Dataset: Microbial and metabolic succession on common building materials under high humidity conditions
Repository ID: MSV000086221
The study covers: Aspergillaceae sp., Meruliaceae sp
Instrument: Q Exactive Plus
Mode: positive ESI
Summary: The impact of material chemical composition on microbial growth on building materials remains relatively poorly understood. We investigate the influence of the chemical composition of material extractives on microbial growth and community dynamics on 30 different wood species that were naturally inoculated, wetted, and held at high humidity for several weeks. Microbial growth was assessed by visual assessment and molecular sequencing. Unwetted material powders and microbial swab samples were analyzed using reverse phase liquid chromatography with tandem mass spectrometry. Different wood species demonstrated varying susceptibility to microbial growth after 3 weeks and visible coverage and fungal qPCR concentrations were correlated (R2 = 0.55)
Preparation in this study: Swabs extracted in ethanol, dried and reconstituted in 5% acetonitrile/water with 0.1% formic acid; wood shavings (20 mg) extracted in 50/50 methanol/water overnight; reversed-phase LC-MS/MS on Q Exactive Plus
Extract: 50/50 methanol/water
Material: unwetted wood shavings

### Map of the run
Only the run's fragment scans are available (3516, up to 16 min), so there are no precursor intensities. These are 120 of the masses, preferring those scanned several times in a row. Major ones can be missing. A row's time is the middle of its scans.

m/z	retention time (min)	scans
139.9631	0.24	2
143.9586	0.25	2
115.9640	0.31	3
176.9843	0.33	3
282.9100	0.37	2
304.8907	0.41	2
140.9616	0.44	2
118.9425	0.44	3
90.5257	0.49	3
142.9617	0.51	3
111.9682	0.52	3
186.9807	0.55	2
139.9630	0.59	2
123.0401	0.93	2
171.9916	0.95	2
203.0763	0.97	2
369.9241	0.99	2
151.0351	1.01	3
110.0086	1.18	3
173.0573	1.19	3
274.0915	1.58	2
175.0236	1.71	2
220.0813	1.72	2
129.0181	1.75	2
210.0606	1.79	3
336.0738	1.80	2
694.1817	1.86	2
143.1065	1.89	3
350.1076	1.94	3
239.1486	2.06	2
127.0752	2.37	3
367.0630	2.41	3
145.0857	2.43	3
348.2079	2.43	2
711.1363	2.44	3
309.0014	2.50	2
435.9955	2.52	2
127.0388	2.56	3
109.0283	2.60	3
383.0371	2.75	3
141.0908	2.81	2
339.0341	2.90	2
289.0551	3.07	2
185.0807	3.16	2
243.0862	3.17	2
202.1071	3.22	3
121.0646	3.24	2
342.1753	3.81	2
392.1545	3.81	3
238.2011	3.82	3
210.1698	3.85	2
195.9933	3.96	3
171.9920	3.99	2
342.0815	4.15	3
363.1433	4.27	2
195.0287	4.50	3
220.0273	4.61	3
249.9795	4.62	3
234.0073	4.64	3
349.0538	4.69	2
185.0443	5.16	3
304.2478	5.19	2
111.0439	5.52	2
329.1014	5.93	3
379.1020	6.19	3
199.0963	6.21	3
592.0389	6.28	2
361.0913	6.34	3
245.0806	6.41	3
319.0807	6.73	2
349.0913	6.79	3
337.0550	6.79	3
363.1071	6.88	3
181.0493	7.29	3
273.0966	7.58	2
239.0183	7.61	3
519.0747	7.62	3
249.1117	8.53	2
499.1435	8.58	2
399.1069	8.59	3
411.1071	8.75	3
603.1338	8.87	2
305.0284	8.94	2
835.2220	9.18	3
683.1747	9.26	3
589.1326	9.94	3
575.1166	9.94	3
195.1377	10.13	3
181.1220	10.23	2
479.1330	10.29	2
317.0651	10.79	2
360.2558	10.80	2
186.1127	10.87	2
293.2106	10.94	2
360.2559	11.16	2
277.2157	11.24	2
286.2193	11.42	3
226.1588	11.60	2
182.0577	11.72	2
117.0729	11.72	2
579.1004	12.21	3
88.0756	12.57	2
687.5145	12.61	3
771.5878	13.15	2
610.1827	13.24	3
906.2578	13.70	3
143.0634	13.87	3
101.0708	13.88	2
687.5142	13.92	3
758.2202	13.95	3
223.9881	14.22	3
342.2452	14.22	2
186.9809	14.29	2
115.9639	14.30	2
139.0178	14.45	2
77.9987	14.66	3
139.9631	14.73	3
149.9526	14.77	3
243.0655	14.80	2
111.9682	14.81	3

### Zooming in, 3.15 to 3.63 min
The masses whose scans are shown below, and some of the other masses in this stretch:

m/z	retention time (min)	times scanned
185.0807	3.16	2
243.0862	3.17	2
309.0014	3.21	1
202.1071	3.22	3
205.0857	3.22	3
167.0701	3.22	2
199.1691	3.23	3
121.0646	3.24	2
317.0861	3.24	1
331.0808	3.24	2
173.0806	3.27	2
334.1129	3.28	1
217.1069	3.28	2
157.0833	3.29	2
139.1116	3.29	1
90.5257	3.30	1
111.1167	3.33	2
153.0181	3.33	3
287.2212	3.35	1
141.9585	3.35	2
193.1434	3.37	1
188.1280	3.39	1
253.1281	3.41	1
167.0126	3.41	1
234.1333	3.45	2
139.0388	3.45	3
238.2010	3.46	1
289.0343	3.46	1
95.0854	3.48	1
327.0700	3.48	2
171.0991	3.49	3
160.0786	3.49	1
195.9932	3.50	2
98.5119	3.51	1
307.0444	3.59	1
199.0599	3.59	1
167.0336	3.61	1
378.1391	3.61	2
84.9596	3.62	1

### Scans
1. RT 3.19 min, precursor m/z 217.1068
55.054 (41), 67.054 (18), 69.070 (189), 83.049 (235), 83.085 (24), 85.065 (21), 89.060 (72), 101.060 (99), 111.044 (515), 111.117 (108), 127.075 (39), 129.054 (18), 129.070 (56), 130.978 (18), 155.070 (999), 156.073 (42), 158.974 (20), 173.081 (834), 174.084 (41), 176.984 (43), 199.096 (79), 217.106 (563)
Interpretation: Composition C10H17O5+; not identified further. Estimated probability 0.99.
Assigned peaks:
55.054 C4H7+
69.070 C5H9+
83.049 C5H7O+
89.060 C4H9O2+
101.060 C5H9O2+
111.044 C6H7O2+
111.117 C8H15+
155.070 C8H11O3+ (C2H6O2 lost)
173.081 C8H13O4+ (C2H4O lost)
199.096 C10H15O4+ (H2O lost)
217.106 precursor

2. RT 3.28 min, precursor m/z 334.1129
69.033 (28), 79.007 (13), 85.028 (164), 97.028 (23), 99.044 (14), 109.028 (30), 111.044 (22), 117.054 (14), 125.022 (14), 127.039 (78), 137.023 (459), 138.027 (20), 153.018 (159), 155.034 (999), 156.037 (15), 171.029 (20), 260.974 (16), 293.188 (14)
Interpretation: Composition C13H20NO9+; not identified further. Estimated probability 0.99.
Assigned peaks:
85.028 C4H5O2+
127.039 C6H7O3+
137.023 C7H5O3+
153.018 C7H5O4+
155.034 C7H7O4+

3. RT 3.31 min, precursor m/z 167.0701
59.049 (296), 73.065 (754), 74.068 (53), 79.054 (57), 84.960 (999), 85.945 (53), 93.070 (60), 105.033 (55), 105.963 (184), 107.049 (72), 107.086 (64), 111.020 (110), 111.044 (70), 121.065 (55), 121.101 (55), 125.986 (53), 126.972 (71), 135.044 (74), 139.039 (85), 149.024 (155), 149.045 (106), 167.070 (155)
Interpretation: Ion C9H11O3+, likely [M+H]+ of C9H10O3; structure open. Much of the strong signal is not assigned to this ion.

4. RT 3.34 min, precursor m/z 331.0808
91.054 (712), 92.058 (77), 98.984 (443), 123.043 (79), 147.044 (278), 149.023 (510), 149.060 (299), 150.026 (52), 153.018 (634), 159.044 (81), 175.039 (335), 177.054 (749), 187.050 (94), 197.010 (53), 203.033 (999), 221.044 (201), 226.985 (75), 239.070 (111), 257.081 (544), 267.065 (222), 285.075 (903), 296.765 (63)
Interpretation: Composition C17H15O7+; not identified further. Estimated probability 1.00.
Assigned peaks:
91.054 C7H7+
123.043 C7H7O2+
147.044 C9H7O2+
149.023 C8H5O3+
149.060 C9H9O2+
153.018 C7H5O4+
159.044 C10H7O2+
175.039 C10H7O3+
177.054 C10H9O3+
203.033 C11H7O4+
221.044 C11H9O5+
239.070 C15H11O3+ (C2H4O4 lost)
257.081 C15H13O4+ (C2H2O3 lost)
267.065 C16H11O4+ (CH2O2 + H2O lost)
285.075 C16H13O5+ (CH2O2 lost)

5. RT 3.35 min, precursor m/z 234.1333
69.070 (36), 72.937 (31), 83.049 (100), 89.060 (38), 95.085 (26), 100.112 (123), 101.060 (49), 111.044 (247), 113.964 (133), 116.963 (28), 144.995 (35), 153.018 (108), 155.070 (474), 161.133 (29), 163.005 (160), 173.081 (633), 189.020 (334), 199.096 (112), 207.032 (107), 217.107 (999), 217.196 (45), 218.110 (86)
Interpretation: Composition C10H20NO5+; not identified further. Estimated probability 1.00.
Assigned peaks:
83.049 C5H7O+
101.060 C5H9O2+
111.044 C6H7O2+
155.070 C8H11O3+
173.081 C8H13O4+ (C2H7NO lost)
199.096 C10H15O4+ (H2O + NH3 lost)
217.107 C10H17O5+ (NH3 lost)

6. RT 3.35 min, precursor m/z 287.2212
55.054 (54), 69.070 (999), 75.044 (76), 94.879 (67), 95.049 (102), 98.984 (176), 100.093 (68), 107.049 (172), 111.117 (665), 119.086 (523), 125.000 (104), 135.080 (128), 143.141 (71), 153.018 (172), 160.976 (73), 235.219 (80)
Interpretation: 2,2,4-Trimethyl-1,3-pentadienol diisobutyrate, CC(C)C(=O)OCC(C)(C)C(OC(=O)C(C)C)C(C)C; C16H30O4, [M+H]+. No standard was run. Estimated probability 0.93.
Assigned peaks:
55.054 C4H7+
69.070 C5H9+
75.044 C3H7O2+
95.049 C6H7O+
107.049 C7H7O+
111.117 C8H15+
119.086 C9H11+
135.080 C9H11O+
Ranked candidates for C16H30O4 [M+H]+:
2,2,4-Trimethyl-1,3-pentadienol diisobutyrate, CC(C)C(=O)OCC(C)(C)C(OC(=O)C(C)C)C(C)C 0.93
other 0.07

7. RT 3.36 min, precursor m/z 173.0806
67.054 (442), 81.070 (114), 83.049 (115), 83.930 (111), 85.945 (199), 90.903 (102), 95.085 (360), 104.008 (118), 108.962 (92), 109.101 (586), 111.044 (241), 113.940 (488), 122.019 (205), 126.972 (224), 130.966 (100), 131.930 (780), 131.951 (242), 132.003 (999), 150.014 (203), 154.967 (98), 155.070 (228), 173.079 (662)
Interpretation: Tentative composition C8H13O4+. Possibly formed in the source. Much of the strong signal is not assigned to this ion.

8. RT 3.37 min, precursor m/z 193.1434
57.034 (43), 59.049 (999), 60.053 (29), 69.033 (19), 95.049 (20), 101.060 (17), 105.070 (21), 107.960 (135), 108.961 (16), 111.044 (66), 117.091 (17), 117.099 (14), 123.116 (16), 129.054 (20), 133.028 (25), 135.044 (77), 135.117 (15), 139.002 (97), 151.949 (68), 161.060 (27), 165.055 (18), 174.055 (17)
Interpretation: Ion C9H21O4+, likely [M+H]+ of C9H20O4; structure open. Estimated probability 0.93. Class: Organooxygen compounds.
Assigned peaks:
57.034 C3H5O+
59.049 C3H7O+
Ranked candidates for C9H20O4 [M+H]+:
2-[2-(2-hydroxypropoxy)propoxy]propan-1-ol, CC(O)COC(C)COC(C)CO 0.26
3-[3-(3-hydroxypropoxy)propoxy]propan-1-ol, OCCCOCCCOCCCO 0.03
other 0.71

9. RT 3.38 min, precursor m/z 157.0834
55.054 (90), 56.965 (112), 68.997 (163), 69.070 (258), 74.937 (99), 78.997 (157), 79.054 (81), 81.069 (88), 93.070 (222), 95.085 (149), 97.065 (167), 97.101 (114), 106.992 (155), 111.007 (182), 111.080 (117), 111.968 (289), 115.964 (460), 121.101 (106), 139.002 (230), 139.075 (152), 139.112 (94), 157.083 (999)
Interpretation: Tentative composition C6H14NaO3+. This scan alone may not settle the call. Much of the strong signal is not assigned to this ion.

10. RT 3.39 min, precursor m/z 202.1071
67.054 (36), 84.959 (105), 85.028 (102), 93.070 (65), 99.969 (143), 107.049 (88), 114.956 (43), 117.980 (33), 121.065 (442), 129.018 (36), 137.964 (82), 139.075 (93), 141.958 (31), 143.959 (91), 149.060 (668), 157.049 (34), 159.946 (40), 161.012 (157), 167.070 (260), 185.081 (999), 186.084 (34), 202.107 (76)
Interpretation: Composition C9H16NO4+; not identified further. Estimated probability 1.00.
Assigned peaks:
85.028 C4H5O2+
93.070 C7H9+
107.049 C7H7O+
121.065 C8H9O+
139.075 C8H11O2+ (CH5NO2 lost)
149.060 C9H9O2+ (2 H2O + NH3 lost)
167.070 C9H11O3+ (H2O + NH3 lost)
185.081 C9H13O4+ (NH3 lost)
202.107 precursor

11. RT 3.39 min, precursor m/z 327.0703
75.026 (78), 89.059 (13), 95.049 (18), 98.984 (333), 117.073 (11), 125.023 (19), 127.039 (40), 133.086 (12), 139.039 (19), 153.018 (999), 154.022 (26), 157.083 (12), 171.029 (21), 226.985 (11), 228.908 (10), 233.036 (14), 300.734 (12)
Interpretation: Composition C14H15O9+; not identified further. Estimated probability 0.94.
Assigned peaks:
127.039 C6H7O3+
153.018 C7H5O4+

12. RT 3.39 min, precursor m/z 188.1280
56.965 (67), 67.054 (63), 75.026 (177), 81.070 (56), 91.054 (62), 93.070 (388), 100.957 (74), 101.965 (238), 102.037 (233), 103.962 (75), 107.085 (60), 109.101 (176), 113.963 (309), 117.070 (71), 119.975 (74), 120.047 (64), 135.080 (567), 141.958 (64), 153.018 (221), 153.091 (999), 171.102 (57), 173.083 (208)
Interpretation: Composition C9H18NO3+; not identified further. Estimated probability 0.99.
Assigned peaks:
67.054 C5H7+
81.070 C6H9+
91.054 C7H7+
93.070 C7H9+
107.085 C8H11+
109.101 C8H13+ (CH5NO3 lost)
117.070 C9H9+
135.080 C9H11O+ (2 H2O + NH3 lost)
153.091 C9H13O2+ (H2O + NH3 lost)
171.102 C9H15O3+ (NH3 lost)

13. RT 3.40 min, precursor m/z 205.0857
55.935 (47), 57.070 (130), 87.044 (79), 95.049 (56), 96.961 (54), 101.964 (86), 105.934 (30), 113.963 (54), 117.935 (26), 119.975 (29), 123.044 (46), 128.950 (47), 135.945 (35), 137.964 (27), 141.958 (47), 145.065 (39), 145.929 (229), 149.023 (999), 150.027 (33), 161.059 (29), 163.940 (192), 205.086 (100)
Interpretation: Tentative composition C12H13O3+. Possibly formed in the source. Estimated probability 0.68.
Assigned peaks:
57.070 C4H9+
87.044 C4H7O2+
95.049 C6H7O+
123.044 C7H7O2+ (C5H6O lost)
149.023 C8H5O3+ (C4H8 lost)
205.086 precursor

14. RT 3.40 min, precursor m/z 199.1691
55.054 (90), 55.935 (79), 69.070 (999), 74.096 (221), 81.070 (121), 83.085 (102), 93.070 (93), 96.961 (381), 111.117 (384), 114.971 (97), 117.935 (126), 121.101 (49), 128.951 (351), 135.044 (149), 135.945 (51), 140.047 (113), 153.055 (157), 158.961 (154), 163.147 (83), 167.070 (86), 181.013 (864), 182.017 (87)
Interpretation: Ion C12H23O2+, likely [M+H]+ of C12H22O2; structure open. Much of the strong signal is not assigned to this ion.

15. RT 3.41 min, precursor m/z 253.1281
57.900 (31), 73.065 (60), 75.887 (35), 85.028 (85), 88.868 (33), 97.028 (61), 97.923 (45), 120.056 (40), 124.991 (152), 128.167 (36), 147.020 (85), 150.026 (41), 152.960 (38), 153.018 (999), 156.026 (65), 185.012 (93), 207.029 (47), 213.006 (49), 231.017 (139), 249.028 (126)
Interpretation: Small ions: 73.065 C4H9O+.

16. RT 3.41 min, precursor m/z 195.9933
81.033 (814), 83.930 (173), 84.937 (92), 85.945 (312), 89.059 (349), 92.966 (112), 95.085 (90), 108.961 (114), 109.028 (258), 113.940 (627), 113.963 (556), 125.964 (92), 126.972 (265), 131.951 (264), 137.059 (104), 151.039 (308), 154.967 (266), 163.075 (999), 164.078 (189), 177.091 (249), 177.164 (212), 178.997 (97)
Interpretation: No annotation.

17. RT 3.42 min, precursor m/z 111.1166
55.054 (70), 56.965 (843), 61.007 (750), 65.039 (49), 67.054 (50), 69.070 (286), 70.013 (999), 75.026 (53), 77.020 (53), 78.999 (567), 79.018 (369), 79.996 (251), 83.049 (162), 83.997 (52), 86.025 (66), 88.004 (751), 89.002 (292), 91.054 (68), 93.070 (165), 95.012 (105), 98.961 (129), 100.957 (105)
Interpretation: Tentative composition C8H15+. Possibly formed in the source. Much of the strong signal is not assigned to this ion.

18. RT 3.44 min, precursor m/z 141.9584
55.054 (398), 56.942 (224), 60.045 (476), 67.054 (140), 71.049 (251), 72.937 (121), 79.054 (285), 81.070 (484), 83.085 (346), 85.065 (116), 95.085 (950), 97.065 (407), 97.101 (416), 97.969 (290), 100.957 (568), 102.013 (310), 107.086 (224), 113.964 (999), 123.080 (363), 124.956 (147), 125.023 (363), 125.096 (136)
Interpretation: Reads as iron adduct ion (FeC3H4NO2+). Estimated probability 0.97.

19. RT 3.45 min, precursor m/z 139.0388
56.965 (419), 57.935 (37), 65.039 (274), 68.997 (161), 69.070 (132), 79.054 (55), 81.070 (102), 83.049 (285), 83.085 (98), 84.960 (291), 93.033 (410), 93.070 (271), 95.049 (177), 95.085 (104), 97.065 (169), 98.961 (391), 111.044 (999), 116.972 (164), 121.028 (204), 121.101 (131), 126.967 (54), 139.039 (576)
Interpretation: Tentatively 3,4-Dihydroxybenzaldehyde, O=Cc1ccc(O)c(O)c1 (C7H6O3, [M+H]+). Estimated probability 0.59.
Assigned peaks:
65.039 C5H5+ (C2H2O3 lost)
68.997 C3HO2+ (C4H6O lost)
83.049 C5H7O+ (C2O2 lost)
93.033 C6H5O+ (CH2O2 lost)
95.049 C6H7O+ (CO2 lost)
111.044 C6H7O2+ (CO lost)
121.028 C7H5O2+ (H2O lost)
139.039 precursor
Ranked candidates for C7H6O3 [M+H]+:
3,4-Dihydroxybenzaldehyde, O=Cc1ccc(O)c(O)c1 0.59
2,3-Dihydroxybenzaldehyde, O=Cc1cccc(O)c1O 0.06
2,5-Dihydroxybenzaldehyde, O=Cc1cc(O)ccc1O 0.04
other 0.31

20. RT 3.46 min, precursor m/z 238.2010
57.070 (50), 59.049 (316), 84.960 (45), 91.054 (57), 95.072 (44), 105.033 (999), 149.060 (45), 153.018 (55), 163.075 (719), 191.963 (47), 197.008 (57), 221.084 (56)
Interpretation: Not annotated.

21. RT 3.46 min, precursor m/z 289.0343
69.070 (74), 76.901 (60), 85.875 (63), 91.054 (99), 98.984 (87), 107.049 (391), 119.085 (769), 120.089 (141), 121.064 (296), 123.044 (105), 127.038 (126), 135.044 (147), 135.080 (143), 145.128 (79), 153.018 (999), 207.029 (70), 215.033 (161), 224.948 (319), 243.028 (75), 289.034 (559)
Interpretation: Precursor loses C2H2O3 to 215.033. Small ions: 69.070 C5H9+.

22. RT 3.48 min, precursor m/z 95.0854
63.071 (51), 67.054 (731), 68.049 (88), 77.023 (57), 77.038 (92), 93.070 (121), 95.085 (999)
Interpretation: Composition C7H11+; not identified further. Possibly formed in the source. Estimated probability 0.99.
Assigned peaks:
67.054 C5H7+ (C2H4 lost)
95.085 precursor

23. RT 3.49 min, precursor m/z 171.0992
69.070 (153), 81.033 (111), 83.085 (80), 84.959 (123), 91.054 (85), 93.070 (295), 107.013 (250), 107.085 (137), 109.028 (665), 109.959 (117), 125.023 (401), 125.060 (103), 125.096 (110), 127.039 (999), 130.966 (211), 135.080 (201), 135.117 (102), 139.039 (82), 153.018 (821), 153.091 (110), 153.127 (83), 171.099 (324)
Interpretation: Composition C7H16NaO3+; not identified further. Another ion of the same compound would help confirm this. Much of the strong signal is not assigned to this ion.

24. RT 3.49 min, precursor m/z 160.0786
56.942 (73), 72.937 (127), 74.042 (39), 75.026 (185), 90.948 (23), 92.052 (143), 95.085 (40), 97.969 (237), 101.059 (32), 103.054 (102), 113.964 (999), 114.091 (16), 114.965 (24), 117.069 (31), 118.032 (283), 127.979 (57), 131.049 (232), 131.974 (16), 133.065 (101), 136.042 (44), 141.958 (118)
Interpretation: Precursor loses C3H6 to 118.032.

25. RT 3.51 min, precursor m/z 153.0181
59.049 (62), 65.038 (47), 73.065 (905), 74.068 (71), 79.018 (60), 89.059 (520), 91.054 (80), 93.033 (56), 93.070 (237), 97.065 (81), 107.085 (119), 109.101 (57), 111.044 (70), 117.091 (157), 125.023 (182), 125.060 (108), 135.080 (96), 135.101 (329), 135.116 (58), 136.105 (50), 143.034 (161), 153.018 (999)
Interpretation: Tentative composition C7H5O4+. Much of the strong signal is not assigned to this ion.

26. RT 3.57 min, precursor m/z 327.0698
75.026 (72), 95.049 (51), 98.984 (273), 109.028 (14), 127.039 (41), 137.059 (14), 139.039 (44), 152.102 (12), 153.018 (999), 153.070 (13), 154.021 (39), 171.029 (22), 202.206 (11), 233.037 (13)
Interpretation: Composition C14H15O9+; not identified further. Estimated probability 0.94.
Assigned peaks:
95.049 C6H7O+
127.039 C6H7O3+
139.039 C7H7O3+
153.018 C7H5O4+

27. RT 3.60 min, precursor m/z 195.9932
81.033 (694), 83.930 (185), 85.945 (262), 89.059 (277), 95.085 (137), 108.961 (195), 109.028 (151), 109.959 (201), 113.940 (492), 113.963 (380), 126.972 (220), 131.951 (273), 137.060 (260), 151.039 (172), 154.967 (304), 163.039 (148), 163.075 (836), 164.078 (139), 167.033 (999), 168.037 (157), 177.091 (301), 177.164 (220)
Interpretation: Unassigned.

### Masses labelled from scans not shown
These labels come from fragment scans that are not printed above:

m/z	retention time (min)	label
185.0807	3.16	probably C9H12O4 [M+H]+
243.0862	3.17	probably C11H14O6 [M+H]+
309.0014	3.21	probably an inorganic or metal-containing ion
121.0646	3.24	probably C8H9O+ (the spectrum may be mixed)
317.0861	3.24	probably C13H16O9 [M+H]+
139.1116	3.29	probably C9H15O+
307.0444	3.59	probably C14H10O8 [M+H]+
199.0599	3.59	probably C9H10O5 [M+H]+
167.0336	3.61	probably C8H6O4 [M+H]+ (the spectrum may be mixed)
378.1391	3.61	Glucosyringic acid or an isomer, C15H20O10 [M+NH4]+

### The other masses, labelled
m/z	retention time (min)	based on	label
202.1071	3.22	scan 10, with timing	probably [M+NH4]+ of the molecule that gives 185.0807 (C9H12O4)
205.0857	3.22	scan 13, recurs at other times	tentatively C12H13O3+ (perhaps background, or a peak's tail)
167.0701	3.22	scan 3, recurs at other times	probably C9H10O3 [M+H]+ (the spectrum may be mixed) (perhaps background, or a peak's tail)
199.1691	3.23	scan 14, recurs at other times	probably C12H22O2 [M+H]+ (the spectrum may be mixed) (perhaps background, or a peak's tail)
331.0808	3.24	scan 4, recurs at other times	C17H15O7+ (perhaps background, or a peak's tail)
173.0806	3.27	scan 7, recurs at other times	tentatively C8H13O4+ (the spectrum may be mixed) (perhaps background, or a peak's tail)
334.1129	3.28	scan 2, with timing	probably [M+NH4]+ of the molecule that gives 317.0861 (C13H16O9)
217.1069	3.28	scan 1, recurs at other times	C10H17O5+ (perhaps background, or a peak's tail)
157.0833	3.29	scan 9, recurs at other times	tentatively C6H14NaO3+ (the spectrum may be mixed) (perhaps background, or a peak's tail)
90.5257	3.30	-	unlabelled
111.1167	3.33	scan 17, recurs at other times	tentatively C8H15+ (the spectrum may be mixed) (perhaps background, or a peak's tail)
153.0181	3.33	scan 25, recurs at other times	tentatively C7H5O4+ (the spectrum may be mixed) (perhaps background, or a peak's tail)
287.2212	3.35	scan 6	2,2,4-Trimethyl-1,3-pentadienol diisobutyrate, C16H30O4 [M+H]+, usually a lab contaminant
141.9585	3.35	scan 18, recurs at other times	probably an iron adduct ion (perhaps background, or a peak's tail)
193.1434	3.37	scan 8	probably C9H20O4 [M+H]+
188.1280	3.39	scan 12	C9H18NO3+
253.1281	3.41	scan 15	unlabelled
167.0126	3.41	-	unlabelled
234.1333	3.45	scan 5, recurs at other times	C10H20NO5+ (perhaps background, or a peak's tail)
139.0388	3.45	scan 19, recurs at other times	tentatively 3,4-Dihydroxybenzaldehyde, C7H6O3 [M+H]+ (perhaps background, or a peak's tail)
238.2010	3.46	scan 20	unlabelled
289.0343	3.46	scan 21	unlabelled
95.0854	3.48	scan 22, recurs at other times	C7H11+ (perhaps background, or a peak's tail)
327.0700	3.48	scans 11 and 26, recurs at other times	C14H15O9+ (perhaps background, or a peak's tail)
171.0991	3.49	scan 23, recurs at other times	probably C7H16NaO3+ (the spectrum may be mixed) (perhaps background, or a peak's tail)
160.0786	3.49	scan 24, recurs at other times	unlabelled (perhaps background, or a peak's tail)
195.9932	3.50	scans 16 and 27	unlabelled
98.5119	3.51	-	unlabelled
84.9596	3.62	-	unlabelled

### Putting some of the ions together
- At 3.16 min, 2 masses probably come from one molecule, C9H12O4: 185.0807 [M+H]+ and 202.1071 [M+NH4]+.
- At 3.24 min, 2 masses probably come from one molecule, C13H16O9: 317.0861 [M+H]+ and 334.1129 [M+NH4]+.